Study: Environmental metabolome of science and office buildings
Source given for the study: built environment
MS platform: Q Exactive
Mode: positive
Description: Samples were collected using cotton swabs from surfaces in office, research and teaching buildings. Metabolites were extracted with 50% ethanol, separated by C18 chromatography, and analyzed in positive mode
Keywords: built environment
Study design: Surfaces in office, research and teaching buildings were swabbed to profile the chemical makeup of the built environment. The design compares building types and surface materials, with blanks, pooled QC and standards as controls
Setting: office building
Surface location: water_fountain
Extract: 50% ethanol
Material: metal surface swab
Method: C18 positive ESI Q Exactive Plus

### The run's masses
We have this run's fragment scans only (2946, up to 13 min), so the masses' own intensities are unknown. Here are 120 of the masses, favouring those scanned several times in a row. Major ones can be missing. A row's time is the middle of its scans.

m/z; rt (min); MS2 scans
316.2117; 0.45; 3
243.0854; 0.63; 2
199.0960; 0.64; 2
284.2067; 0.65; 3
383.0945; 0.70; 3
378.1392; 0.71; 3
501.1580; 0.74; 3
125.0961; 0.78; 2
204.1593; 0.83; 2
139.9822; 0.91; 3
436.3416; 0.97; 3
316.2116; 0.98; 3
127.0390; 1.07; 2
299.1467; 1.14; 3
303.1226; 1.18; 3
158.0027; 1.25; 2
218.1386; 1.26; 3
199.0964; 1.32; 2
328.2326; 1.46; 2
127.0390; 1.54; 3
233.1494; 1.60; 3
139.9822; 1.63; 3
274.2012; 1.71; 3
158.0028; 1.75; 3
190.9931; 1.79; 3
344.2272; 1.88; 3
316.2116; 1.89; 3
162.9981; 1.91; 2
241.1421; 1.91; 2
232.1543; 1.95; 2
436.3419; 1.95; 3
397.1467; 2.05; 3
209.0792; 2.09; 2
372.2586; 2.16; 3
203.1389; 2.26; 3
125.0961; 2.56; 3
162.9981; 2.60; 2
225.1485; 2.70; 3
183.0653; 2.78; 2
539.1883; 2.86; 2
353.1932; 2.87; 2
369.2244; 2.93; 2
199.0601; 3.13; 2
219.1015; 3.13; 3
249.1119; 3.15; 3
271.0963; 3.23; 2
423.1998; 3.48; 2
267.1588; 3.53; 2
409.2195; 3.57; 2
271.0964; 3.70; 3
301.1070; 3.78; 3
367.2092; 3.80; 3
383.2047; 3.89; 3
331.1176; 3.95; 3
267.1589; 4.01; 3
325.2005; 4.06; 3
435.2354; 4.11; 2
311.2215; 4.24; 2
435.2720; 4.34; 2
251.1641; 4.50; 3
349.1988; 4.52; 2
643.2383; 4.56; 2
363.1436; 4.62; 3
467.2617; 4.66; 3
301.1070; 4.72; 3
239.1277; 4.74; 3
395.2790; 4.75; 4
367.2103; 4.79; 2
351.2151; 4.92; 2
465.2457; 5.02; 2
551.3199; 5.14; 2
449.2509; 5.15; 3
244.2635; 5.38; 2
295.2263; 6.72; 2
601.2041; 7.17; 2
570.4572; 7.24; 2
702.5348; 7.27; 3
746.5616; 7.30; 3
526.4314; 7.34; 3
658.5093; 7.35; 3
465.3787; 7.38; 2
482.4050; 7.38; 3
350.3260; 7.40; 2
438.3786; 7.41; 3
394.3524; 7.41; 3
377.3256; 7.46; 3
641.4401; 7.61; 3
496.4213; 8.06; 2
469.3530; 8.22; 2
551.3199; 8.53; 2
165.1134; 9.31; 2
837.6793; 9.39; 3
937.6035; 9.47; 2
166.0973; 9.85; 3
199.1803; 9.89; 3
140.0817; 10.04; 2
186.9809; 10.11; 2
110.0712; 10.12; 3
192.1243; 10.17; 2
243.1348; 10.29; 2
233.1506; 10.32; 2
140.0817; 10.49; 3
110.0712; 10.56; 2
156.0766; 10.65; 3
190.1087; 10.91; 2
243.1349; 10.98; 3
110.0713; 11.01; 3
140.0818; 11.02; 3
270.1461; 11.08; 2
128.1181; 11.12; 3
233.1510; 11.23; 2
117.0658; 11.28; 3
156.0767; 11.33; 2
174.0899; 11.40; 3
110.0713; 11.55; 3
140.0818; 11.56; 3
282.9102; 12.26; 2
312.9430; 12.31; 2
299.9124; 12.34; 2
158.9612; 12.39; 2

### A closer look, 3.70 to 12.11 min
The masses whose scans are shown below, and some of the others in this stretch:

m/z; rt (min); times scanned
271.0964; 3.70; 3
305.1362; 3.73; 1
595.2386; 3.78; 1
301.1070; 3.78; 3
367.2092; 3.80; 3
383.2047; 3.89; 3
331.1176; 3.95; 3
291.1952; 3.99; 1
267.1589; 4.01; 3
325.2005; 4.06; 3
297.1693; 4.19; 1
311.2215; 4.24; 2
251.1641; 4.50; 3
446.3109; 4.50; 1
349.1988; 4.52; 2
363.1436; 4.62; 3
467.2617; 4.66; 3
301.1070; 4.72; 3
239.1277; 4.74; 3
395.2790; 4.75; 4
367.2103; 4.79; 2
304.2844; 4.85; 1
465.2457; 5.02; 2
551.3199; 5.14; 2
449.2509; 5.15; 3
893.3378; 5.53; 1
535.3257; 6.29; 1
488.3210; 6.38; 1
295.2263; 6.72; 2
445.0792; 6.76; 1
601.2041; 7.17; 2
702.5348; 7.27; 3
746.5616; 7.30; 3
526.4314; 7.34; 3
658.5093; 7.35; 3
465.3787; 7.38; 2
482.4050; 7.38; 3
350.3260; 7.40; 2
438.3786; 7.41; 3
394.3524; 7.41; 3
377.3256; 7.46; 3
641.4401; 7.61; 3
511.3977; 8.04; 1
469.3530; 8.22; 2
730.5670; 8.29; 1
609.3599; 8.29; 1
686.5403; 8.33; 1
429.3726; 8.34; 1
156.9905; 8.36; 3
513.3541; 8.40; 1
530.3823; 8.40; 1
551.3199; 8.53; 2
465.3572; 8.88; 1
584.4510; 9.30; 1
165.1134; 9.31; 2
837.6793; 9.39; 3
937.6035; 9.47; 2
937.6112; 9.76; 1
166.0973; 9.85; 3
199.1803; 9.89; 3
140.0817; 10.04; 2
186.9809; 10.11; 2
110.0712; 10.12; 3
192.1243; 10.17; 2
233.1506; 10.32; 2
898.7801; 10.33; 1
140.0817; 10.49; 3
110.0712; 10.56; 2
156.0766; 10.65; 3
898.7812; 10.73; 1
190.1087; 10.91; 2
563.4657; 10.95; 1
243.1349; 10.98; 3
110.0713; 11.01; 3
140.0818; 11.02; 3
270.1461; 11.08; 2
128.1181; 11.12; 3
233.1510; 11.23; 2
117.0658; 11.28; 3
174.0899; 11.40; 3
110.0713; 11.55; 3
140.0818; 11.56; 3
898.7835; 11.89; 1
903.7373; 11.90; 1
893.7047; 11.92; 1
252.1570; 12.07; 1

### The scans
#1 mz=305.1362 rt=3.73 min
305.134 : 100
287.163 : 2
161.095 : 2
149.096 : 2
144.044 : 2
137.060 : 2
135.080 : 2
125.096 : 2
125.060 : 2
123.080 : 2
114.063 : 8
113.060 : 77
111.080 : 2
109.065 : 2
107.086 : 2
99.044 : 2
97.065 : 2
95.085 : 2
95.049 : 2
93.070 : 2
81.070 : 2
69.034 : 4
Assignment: C15H22NaO5+; most likely C15H22O5 as [M+Na]+. No structure assigned.
Peaks:
69.034 = C4H5O+
113.060 = C6H9O2+
305.134 = C15H22NaO5+ precursor

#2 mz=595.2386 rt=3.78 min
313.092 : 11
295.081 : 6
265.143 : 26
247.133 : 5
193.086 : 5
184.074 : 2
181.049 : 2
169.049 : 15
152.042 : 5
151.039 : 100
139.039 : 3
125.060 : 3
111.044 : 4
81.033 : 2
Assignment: Ion formula probably C29H39O13+.
Peaks:
151.039 = C8H7O3+
169.049 = C8H9O4+
193.086 = C11H13O3+
247.133 = C15H19O3+
265.143 = C15H21O4+
295.081 = C14H15O7+
313.092 = C14H17O8+

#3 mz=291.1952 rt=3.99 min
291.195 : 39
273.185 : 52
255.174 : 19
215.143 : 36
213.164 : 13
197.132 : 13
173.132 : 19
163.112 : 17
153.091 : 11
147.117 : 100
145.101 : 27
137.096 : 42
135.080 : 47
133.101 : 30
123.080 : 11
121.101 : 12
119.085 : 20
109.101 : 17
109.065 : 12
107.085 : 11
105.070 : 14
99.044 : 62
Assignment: Level 3: related to the [M+H]+ ion of androstanedione, CC12CCC3C(CCC4CC(=O)CCC43C)C1CCC2=O, with +O -CH2 (+1.9793 Da). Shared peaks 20, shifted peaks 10. Formula C18H26O3, [M+H]+. The formula is firmer than the structure.
Peaks:
99.044 = C5H7O2+
105.070 = C8H9+
107.085 = C8H11+
109.065 = C7H9O+
109.101 = C8H13+
119.085 = C9H11+
123.080 = C8H11O+
133.101 = C10H13+
135.080 = C9H11O+
137.096 = C9H13O+
145.101 = C11H13+
147.117 = C11H15+
163.112 = C11H15O+
173.132 = C13H17+
197.132 = C15H17+
213.164 = C16H21+ (C2H6O3 lost)
215.143 = C15H19O+ (C3H8O2 lost)
255.174 = C18H23O+ (2 H2O lost)
273.185 = C18H25O2+ (H2O lost)
291.195 = C18H27O3+ precursor

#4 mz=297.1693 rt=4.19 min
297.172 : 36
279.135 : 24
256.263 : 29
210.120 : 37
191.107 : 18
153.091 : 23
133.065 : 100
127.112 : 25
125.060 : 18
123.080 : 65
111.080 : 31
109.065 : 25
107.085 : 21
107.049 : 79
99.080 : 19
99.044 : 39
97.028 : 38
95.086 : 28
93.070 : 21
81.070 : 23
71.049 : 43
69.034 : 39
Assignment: The ion is C16H25O5+.
Peaks:
69.034 = C4H5O+
71.049 = C4H7O+
81.070 = C6H9+
93.070 = C7H9+
95.086 = C7H11+
97.028 = C5H5O2+
99.044 = C5H7O2+
99.080 = C6H11O+
107.049 = C7H7O+
107.085 = C8H11+
109.065 = C7H9O+
111.080 = C7H11O+
123.080 = C8H11O+
125.060 = C7H9O2+
127.112 = C8H15O+
133.065 = C9H9O+
153.091 = C9H13O2+
191.107 = C12H15O2+
297.172 = C16H25O5+ precursor

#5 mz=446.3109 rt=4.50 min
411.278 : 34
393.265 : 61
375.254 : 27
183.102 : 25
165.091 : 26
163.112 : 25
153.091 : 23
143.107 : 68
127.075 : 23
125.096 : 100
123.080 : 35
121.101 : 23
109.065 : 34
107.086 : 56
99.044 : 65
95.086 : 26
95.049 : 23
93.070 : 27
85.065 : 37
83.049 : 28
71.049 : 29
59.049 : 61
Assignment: C23H44NO7+; most likely C23H40O7 as [M+NH4]+. No structure assigned.
Peaks:
59.049 = C3H7O+
71.049 = C4H7O+
83.049 = C5H7O+
85.065 = C5H9O+
93.070 = C7H9+
95.049 = C6H7O+
95.086 = C7H11+
99.044 = C5H7O2+
107.086 = C8H11+
109.065 = C7H9O+
123.080 = C8H11O+
125.096 = C8H13O+
127.075 = C7H11O2+
143.107 = C8H15O2+
153.091 = C9H13O2+
163.112 = C11H15O+
165.091 = C10H13O2+
183.102 = C10H15O3+
375.254 = C23H35O4+

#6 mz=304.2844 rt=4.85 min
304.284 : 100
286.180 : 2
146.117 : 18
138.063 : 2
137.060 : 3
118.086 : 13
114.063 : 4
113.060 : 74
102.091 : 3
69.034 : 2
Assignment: Ion formula probably C17H38NO3+.
Chance of each structure for C17H37NO3 [M+H]+:
2-[3-decoxypropyl(2-hydroxyethyl)amino]ethanol, CCCCCCCCCCOCCCN(CCO)CCO: 11%
other: 89%
Peaks:
102.091 = C5H12NO+
113.060 = C6H9O2+
118.086 = C5H12NO2+
146.117 = C7H16NO2+
304.284 = C17H38NO3+ precursor

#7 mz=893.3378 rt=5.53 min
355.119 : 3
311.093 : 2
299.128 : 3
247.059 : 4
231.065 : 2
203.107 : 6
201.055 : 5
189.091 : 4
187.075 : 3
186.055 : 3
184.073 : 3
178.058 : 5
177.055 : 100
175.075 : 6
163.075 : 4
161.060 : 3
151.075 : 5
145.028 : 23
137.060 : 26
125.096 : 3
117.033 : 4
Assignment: The ion is C50H53O15+.
Peaks:
137.060 = C8H9O2+
145.028 = C9H5O2+
151.075 = C9H11O2+
175.075 = C11H11O2+
177.055 = C10H9O3+
201.055 = C12H9O3+
203.107 = C13H15O2+

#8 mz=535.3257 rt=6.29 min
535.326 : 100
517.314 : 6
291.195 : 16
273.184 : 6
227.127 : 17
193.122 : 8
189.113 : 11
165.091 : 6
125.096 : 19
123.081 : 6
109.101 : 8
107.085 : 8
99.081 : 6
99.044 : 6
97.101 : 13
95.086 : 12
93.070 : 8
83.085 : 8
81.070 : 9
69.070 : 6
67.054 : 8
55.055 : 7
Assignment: Level 4: C30H47O8+.
Peaks:
55.055 = C4H7+
67.054 = C5H7+
69.070 = C5H9+
81.070 = C6H9+
83.085 = C6H11+
93.070 = C7H9+
95.086 = C7H11+
97.101 = C7H13+
99.044 = C5H7O2+
99.081 = C6H11O+
107.085 = C8H11+
109.101 = C8H13+
123.081 = C8H11O+
125.096 = C8H13O+
165.091 = C10H13O2+
189.113 = C9H17O4+
193.122 = C12H17O2+
227.127 = C12H19O4+
273.184 = C18H25O2+
291.195 = C18H27O3+
517.314 = C30H45O7+ (H2O lost)
535.326 = C30H47O8+ precursor

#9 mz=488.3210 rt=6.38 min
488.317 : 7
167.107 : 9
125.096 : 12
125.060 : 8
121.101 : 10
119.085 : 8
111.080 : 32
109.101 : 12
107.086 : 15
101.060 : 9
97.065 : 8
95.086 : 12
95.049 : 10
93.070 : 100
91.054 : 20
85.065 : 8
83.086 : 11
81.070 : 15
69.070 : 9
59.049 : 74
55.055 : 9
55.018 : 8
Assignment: Formula only (level 4): C25H42O8, [M+NH4]+.
Peaks:
55.018 = C3H3O+
55.055 = C4H7+
59.049 = C3H7O+
69.070 = C5H9+
81.070 = C6H9+
83.086 = C6H11+
85.065 = C5H9O+
91.054 = C7H7+
93.070 = C7H9+
95.049 = C6H7O+
95.086 = C7H11+
97.065 = C6H9O+
101.060 = C5H9O2+
107.086 = C8H11+
109.101 = C8H13+
111.080 = C7H11O+
119.085 = C9H11+
125.060 = C7H9O2+
125.096 = C8H13O+
167.107 = C10H15O2+
488.317 = C25H46NO8+ precursor

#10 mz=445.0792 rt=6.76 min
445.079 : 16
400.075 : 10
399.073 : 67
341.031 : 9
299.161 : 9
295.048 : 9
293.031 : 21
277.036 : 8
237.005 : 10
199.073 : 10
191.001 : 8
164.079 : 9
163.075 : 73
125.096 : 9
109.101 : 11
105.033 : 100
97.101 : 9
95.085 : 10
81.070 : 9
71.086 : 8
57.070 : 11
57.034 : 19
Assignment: Precursor loses CH2O2 to 399.073. By mass alone: 125.096 C8H13O+, 109.101 C8H13+, 97.101 C7H13+, 95.085 C7H11+, 81.070 C6H9+, 71.086 C5H11+, 57.070 C4H9+, 57.034 C3H5O+. Ranked ion formulas (unconfirmed): C21H18ClN2O7+, score 0.38.

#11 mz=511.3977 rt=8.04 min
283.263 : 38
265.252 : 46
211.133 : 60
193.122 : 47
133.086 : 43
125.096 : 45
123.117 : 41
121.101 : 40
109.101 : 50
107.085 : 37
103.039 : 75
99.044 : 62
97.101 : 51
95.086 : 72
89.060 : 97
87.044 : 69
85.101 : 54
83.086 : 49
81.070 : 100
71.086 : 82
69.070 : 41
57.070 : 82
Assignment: Ranked ion formulas (unconfirmed): C30H55O6+, score 0.53. Top candidate: [M+H]+ of C30H54O6. Assuming C30H55O6+: assigned ions: 283.263 C18H35O2+, 265.252 C18H33O+, 211.133 C12H19O3+, 193.122 C12H17O2+, 125.096 C8H13O+, 123.117 C9H15+, 109.101 C8H13+, 107.085 C8H11+, 103.039 C4H7O3+, 99.044 C5H7O2+, 97.101 C7H13+, 95.086 C7H11+, 87.044 C4H7O2+, 85.101 C6H13+, 83.086 C6H11+, 81.070 C6H9+, 71.086 C5H11+, 69.070 C5H9+, 57.070 C4H9+.

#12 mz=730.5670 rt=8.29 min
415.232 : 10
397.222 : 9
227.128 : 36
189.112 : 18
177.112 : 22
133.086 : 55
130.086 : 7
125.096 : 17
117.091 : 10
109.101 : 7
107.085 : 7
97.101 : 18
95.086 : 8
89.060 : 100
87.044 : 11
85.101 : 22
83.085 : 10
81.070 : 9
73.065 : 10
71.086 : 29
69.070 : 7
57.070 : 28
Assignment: [M+NH4]+ of C37H76O12; a weak lead is CCCCCCCCCCCCCCCOCCOCCOCCOCCOCCOCCOCCOCCOCCOCCOCCO or something close to it. Class: Organooxygen compounds.
Chance of each structure for C37H76O12 [M+NH4]+:
CCCCCCCCCCCCCCCOCCOCCOCCOCCOCCOCCOCCOCCOCCOCCOCCO: 37%
other: 63%
Peaks:
57.070 = C4H9+
69.070 = C5H9+
71.086 = C5H11+
73.065 = C4H9O+
81.070 = C6H9+
83.085 = C6H11+
85.101 = C6H13+
87.044 = C4H7O2+
89.060 = C4H9O2+
95.086 = C7H11+
97.101 = C7H13+
107.085 = C8H11+
109.101 = C8H13+
117.091 = C6H13O2+
125.096 = C8H13O+
133.086 = C6H13O3+
177.112 = C8H17O4+
189.112 = C9H17O4+
227.128 = C12H19O4+
397.222 = C21H33O7+

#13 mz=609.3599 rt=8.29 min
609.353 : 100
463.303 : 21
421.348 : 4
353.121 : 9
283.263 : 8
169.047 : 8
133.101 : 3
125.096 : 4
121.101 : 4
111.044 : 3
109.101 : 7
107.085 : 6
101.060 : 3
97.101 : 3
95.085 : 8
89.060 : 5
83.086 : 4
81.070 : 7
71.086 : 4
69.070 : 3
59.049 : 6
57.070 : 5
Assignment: Precursor loses C6H10O4 to 463.303. By mass alone: 133.101 C10H13+, 125.096 C8H13O+, 111.044 C6H7O2+, 109.101 C8H13+, 107.085 C8H11+, 101.060 C5H9O2+, 97.101 C7H13+, 95.085 C7H11+, 89.060 C4H9O2+, 83.086 C6H11+, 81.070 C6H9+, 71.086 C5H11+, 69.070 C5H9+, 59.049 C3H7O+, 57.070 C4H9+. Possible markers: 89.060 (polyethylene glycol unit). Ranked ion formulas (unconfirmed): C31H54NaO10+, score 0.10.

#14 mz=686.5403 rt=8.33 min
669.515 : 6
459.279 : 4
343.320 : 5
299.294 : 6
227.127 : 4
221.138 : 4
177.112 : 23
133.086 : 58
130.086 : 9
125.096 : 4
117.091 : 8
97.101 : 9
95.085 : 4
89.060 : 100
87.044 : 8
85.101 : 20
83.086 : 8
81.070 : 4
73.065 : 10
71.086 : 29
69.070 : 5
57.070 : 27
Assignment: [M+NH4]+ of C35H72O11; a weak lead is CCCCCCCCCCCCCCCOCCOCCOCCOCCOCCOCCOCCOCCOCCOCCO or something close to it. Class: Organooxygen compounds.
Chance of each structure for C35H72O11 [M+NH4]+:
CCCCCCCCCCCCCCCOCCOCCOCCOCCOCCOCCOCCOCCOCCOCCO: 40%
other: 60%
Peaks:
57.070 = C4H9+
69.070 = C5H9+
71.086 = C5H11+
73.065 = C4H9O+
81.070 = C6H9+
83.086 = C6H11+
85.101 = C6H13+
87.044 = C4H7O2+
89.060 = C4H9O2+
97.101 = C7H13+
117.091 = C6H13O2+
125.096 = C8H13O+
133.086 = C6H13O3+
177.112 = C8H17O4+
221.138 = C10H21O5+
227.127 = C12H19O4+
299.294 = C19H39O2+
343.320 = C21H43O3+
669.515 = C35H73O11+ (NH3 lost)

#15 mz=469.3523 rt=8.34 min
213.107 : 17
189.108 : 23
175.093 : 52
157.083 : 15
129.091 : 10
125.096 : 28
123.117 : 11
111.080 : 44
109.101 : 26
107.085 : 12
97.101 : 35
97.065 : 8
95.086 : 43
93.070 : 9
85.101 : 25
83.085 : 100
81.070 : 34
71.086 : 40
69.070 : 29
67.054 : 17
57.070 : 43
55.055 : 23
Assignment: Ion formula probably C27H49O6+. Class: Glycerolipids.
Peaks:
55.055 = C4H7+
57.070 = C4H9+
67.054 = C5H7+
69.070 = C5H9+
71.086 = C5H11+
81.070 = C6H9+
83.085 = C6H11+
85.101 = C6H13+
93.070 = C7H9+
95.086 = C7H11+
97.065 = C6H9O+
97.101 = C7H13+
107.085 = C8H11+
109.101 = C8H13+
111.080 = C7H11O+
123.117 = C9H15+
125.096 = C8H13O+
129.091 = C7H13O2+

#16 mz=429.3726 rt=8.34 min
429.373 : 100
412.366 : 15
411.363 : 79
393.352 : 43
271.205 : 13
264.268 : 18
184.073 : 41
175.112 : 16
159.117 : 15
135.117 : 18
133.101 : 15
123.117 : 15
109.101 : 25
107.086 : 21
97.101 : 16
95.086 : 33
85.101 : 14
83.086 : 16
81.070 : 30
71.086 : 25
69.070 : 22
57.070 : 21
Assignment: Precursor loses H2O to 411.363, 2 H2O to 393.352. By mass alone: 159.117 C12H15+, 135.117 C10H15+, 133.101 C10H13+, 123.117 C9H15+, 109.101 C8H13+, 107.086 C8H11+, 97.101 C7H13+, 95.086 C7H11+, 85.101 C6H13+, 83.086 C6H11+, 81.070 C6H9+, 71.086 C5H11+, 69.070 C5H9+, 57.070 C4H9+.

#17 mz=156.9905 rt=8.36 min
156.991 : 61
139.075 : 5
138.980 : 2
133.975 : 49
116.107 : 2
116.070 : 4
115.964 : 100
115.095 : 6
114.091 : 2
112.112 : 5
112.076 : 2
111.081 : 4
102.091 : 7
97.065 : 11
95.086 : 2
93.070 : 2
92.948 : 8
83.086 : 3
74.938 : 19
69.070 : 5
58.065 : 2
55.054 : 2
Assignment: Not annotated.

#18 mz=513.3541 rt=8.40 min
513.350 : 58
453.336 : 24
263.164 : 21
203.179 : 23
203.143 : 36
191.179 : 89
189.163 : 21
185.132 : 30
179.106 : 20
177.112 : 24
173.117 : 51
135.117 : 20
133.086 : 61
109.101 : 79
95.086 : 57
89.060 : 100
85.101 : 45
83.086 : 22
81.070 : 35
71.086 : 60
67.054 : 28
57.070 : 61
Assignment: By mass alone: 173.117 C9H17O3+, 135.117 C10H15+, 133.086 C6H13O3+, 109.101 C8H13+, 95.086 C7H11+, 89.060 C4H9O2+, 85.101 C6H13+, 83.086 C6H11+, 81.070 C6H9+, 71.086 C5H11+, 67.054 C5H7+, 57.070 C4H9+. Possible markers: 133.086 (polyethylene glycol unit), 89.060 (polyethylene glycol unit). Ranked ion formulas (unconfirmed): C27H49N2O7+, score 0.21; C25H54O8P+, score 0.15.

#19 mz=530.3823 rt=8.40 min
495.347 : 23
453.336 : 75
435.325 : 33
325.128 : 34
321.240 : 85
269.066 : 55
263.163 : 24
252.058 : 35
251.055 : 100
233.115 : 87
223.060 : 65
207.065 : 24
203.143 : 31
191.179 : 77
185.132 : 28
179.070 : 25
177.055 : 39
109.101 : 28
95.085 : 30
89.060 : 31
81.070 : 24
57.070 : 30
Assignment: C32H52NO5+; most likely C32H48O5 as [M+NH4]+. No structure assigned. This scan alone may not settle the call.
Peaks:
57.070 = C4H9+
81.070 = C6H9+
95.085 = C7H11+
109.101 = C8H13+
177.055 = C10H9O3+
179.070 = C10H11O3+
185.132 = C14H17+
191.179 = C14H23+
203.143 = C14H19O+
207.065 = C11H11O4+
223.060 = C11H11O5+
263.163 = C16H23O3+
435.325 = C30H43O2+
453.336 = C30H45O3+ (C2H7NO2 lost)
495.347 = C32H47O4+ (H2O + NH3 lost)

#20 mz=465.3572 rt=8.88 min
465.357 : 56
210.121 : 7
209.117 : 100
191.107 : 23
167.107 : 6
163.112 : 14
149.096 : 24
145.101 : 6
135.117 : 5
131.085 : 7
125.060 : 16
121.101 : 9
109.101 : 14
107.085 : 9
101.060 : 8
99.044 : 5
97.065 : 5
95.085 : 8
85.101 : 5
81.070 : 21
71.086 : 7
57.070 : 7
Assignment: The ion is best explained as C28H49O5+.
Peaks:
57.070 = C4H9+
71.086 = C5H11+
81.070 = C6H9+
85.101 = C6H13+
95.085 = C7H11+
97.065 = C6H9O+
99.044 = C5H7O2+
101.060 = C5H9O2+
107.085 = C8H11+
109.101 = C8H13+
125.060 = C7H9O2+
131.085 = C10H11+
135.117 = C10H15+
145.101 = C11H13+
149.096 = C10H13O+
163.112 = C11H15O+
167.107 = C10H15O2+
191.107 = C12H15O2+
209.117 = C12H17O3+
465.357 = C28H49O5+ precursor

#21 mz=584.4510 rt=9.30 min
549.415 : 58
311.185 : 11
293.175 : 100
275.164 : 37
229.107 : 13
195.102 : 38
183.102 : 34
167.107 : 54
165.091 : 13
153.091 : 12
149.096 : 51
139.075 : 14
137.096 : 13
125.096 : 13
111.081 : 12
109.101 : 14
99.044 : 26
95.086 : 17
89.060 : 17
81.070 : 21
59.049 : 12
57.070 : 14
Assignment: Ion formula probably C33H62NO7+.
Peaks:
57.070 = C4H9+
59.049 = C3H7O+
81.070 = C6H9+
95.086 = C7H11+
99.044 = C5H7O2+
109.101 = C8H13+
111.081 = C7H11O+
125.096 = C8H13O+
137.096 = C9H13O+
139.075 = C8H11O2+
149.096 = C10H13O+
153.091 = C9H13O2+
165.091 = C10H13O2+
167.107 = C10H15O2+
183.102 = C10H15O3+
195.102 = C11H15O3+
229.107 = C11H17O5+
275.164 = C17H23O3+
293.175 = C17H25O4+
311.185 = C17H27O5+
549.415 = C33H57O6+ (H2O + NH3 lost)

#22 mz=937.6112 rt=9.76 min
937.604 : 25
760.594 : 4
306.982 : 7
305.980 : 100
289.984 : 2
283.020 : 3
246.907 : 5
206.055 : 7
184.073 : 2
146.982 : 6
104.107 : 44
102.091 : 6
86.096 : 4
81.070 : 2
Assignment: By mass alone: 104.107 C5H14NO+, 102.091 C5H12NO+. Possible markers: 104.107 (choline).

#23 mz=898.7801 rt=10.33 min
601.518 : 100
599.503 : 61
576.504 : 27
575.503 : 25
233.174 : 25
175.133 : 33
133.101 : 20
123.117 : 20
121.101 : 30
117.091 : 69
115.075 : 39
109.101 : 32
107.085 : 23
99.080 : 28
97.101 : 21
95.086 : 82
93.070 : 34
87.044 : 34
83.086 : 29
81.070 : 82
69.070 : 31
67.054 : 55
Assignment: By mass alone: 133.101 C10H13+, 123.117 C9H15+, 117.091 C6H13O2+, 115.075 C6H11O2+, 109.101 C8H13+, 107.085 C8H11+, 99.080 C6H11O+, 97.101 C7H13+, 95.086 C7H11+, 93.070 C7H9+, 87.044 C4H7O2+, 83.086 C6H11+, 81.070 C6H9+, 69.070 C5H9+, 67.054 C5H7+.

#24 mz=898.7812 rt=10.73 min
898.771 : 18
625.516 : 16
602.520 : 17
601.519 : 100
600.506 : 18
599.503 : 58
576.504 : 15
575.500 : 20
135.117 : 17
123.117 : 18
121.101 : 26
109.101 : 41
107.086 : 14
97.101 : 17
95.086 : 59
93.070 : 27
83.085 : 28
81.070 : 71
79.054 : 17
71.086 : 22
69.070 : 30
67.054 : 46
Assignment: Ion formula probably C57H104NO6+.
Peaks:
67.054 = C5H7+
69.070 = C5H9+
71.086 = C5H11+
79.054 = C6H7+
81.070 = C6H9+
83.085 = C6H11+
93.070 = C7H9+
95.086 = C7H11+
97.101 = C7H13+
107.086 = C8H11+
109.101 = C8H13+
123.117 = C9H15+
135.117 = C10H15+
599.503 = C39H67O4+
601.519 = C39H69O4+

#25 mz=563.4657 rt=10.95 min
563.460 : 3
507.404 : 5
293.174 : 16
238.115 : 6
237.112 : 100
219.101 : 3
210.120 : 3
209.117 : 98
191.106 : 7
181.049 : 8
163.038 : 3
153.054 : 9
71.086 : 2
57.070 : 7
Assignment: C35H63O5+; most likely C35H62O5 as [M+H]+. No structure assigned.
Peaks:
57.070 = C4H9+
153.054 = C8H9O3+
181.049 = C9H9O4+
191.106 = C12H15O2+
209.117 = C12H17O3+
237.112 = C13H17O4+
293.174 = C17H25O4+
507.404 = C31H55O5+ (C4H8 lost)
563.460 = C35H63O5+ precursor

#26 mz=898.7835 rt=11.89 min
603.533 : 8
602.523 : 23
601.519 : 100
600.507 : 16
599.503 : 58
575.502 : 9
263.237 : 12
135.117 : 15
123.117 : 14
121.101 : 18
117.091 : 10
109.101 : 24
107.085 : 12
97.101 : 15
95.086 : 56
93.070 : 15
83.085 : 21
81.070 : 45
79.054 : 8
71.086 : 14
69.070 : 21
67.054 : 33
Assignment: Level 3: TG 54:5 | C57H100O6 | [M+NH4]+. Only the total of carbons and double bonds is known.
Peaks:
67.054 = C5H7+
69.070 = C5H9+
71.086 = C5H11+
79.054 = C6H7+
81.070 = C6H9+
83.085 = C6H11+
93.070 = C7H9+
95.086 = C7H11+
97.101 = C7H13+
107.085 = C8H11+
109.101 = C8H13+
117.091 = C6H13O2+
123.117 = C9H15+
135.117 = C10H15+
263.237 = C18H31O+
575.502 = C37H67O4+
599.503 = C39H67O4+
601.519 = C39H69O4+
603.533 = C39H71O4+

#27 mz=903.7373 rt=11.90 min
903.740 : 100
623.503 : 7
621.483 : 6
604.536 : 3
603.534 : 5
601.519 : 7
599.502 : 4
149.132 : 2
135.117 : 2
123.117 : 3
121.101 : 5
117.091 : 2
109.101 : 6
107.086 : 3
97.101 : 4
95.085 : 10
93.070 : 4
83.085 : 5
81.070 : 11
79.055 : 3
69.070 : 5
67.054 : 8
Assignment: Elutes with scan 26, and the two masses fit one molecule, C57H100O6, as [M+NH4]+ there and [M+Na]+ here. That would make the ion C57H100NaO6+.
Peaks:
67.054 = C5H7+
69.070 = C5H9+
79.055 = C6H7+
81.070 = C6H9+
83.085 = C6H11+
93.070 = C7H9+
95.085 = C7H11+
97.101 = C7H13+
107.086 = C8H11+
109.101 = C8H13+
117.091 = C6H13O2+
123.117 = C9H15+
135.117 = C10H15+
149.132 = C11H17+
601.519 = C39H69O4+
603.534 = C39H71O4+
621.483 = C39H66NaO4+
623.503 = C41H67O4+
903.740 = C57H100NaO6+ precursor

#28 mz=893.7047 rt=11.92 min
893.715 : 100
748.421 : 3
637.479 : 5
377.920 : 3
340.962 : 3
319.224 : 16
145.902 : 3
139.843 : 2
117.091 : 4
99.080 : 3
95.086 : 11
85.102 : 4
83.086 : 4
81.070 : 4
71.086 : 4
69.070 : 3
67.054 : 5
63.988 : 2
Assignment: By mass alone: 117.091 C6H13O2+, 99.080 C6H11O+, 95.086 C7H11+, 85.102 C6H13+, 83.086 C6H11+, 81.070 C6H9+, 71.086 C5H11+, 69.070 C5H9+, 67.054 C5H7+.

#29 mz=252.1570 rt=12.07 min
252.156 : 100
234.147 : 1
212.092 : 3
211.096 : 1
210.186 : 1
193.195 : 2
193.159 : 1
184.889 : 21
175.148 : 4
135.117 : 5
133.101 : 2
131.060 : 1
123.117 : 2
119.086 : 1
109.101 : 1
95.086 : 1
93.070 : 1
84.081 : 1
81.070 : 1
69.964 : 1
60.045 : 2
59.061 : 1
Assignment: By mass alone: 123.117 C9H15+, 109.101 C8H13+, 95.086 C7H11+, 84.081 C5H10N+, 81.070 C6H9+, 60.045 C2H6NO+, 59.061 C2H7N2+.

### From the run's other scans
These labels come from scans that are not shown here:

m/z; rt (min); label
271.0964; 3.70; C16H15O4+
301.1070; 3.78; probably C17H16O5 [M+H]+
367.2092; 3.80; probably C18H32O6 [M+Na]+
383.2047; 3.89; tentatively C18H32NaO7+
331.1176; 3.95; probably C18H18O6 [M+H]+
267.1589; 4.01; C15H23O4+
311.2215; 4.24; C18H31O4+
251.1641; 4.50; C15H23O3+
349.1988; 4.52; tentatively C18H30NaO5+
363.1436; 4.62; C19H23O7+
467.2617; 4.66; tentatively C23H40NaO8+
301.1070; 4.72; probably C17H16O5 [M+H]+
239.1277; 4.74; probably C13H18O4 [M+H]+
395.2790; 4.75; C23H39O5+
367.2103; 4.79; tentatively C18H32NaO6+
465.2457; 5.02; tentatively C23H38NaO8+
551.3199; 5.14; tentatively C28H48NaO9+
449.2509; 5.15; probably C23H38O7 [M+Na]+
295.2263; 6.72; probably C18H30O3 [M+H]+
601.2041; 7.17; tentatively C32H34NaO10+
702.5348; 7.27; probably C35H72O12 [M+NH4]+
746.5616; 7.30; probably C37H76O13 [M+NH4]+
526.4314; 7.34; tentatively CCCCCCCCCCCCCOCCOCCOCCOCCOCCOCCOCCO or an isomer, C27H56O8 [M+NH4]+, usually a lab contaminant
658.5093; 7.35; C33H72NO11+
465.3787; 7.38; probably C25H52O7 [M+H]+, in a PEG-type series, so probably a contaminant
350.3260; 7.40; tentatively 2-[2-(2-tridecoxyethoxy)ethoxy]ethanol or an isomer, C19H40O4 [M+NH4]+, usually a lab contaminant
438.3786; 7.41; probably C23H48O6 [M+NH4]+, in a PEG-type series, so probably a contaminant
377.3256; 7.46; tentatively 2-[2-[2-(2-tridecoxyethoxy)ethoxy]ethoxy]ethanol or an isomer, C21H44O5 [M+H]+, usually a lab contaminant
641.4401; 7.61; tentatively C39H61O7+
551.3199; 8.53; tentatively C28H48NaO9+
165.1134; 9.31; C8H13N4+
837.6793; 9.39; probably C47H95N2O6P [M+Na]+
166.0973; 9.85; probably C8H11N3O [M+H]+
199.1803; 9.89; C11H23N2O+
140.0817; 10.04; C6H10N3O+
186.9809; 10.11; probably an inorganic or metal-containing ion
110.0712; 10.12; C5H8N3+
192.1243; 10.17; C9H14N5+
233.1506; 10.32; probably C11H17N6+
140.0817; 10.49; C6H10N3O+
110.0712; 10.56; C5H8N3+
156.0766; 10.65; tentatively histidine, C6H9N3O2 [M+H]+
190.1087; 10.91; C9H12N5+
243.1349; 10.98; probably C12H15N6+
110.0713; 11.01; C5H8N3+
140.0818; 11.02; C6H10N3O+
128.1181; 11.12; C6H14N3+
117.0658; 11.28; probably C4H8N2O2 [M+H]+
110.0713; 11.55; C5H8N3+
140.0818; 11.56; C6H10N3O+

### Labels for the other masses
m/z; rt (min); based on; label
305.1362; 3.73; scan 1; probably C15H22O5 [M+Na]+
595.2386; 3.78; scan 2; tentatively C29H39O13+
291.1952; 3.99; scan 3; probably C18H26O3 [M+H]+
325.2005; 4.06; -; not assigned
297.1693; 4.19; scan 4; C16H25O5+
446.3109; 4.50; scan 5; probably C23H40O7 [M+NH4]+
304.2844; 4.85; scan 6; tentatively C17H38NO3+
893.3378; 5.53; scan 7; C50H53O15+
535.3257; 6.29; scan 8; C30H47O8+
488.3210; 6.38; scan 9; probably C25H42O8 [M+NH4]+
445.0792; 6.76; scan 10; not assigned
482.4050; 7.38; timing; probably [M+NH4]+ of the molecule that gives 465.3787 (C25H52O7), in a PEG-type series, so probably a contaminant
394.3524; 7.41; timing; probably [M+NH4]+ of the molecule that gives 377.3256 (C21H44O5), usually a lab contaminant
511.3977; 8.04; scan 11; not assigned
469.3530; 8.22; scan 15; tentatively C27H49O6+
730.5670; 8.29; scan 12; tentatively CCCCCCCCCCCCCCCOCCOCCOCCOCCOCCOCCOCCOCCOCCOCCOCCO or an isomer, C37H76O12 [M+NH4]+, usually a lab contaminant
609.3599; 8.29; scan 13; not assigned
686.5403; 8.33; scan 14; tentatively CCCCCCCCCCCCCCCOCCOCCOCCOCCOCCOCCOCCOCCOCCOCCO or an isomer, C35H72O11 [M+NH4]+, usually a lab contaminant
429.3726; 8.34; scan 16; not assigned
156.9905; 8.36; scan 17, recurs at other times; not assigned (perhaps background, or a peak's tail)
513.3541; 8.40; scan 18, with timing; probably [M+H]+ of the molecule that gives 530.3823 (C32H48O5)
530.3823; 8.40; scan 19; probably C32H48O5 [M+NH4]+
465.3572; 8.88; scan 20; C28H49O5+
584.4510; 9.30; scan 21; tentatively C33H62NO7+
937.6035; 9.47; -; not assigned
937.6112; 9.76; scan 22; not assigned
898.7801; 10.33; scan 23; not assigned
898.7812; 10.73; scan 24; tentatively C57H104NO6+
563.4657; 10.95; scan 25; probably C35H62O5 [M+H]+
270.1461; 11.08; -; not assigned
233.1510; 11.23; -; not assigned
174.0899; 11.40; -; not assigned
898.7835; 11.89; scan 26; TG 54:5, C57H100O6 [M+NH4]+
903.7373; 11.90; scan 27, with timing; probably [M+Na]+ of the molecule that gives 898.7835 (TG 54:5)
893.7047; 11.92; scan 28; not assigned
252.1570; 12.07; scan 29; not assigned

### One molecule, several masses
- At 7.38 min, 2 masses probably come from one molecule, C25H52O7, in a PEG-type series, so probably a contaminant: 465.3787 [M+H]+ and 482.4050 [M+NH4]+.
- At 7.46 min, 2 masses probably come from one molecule, tentatively 2-[2-[2-(2-tridecoxyethoxy)ethoxy]ethoxy]ethanol or an isomer (C21H44O5), usually a lab contaminant: 377.3256 [M+H]+ and 394.3524 [M+NH4]+.
- At 8.40 min, 2 masses probably come from one molecule, C32H48O5: 530.3823 [M+NH4]+ and 513.3541 [M+H]+.
- At 11.89 min, 2 masses probably come from one molecule, TG 54:5 (C57H100O6): 898.7835 [M+NH4]+ and 903.7373 [M+Na]+.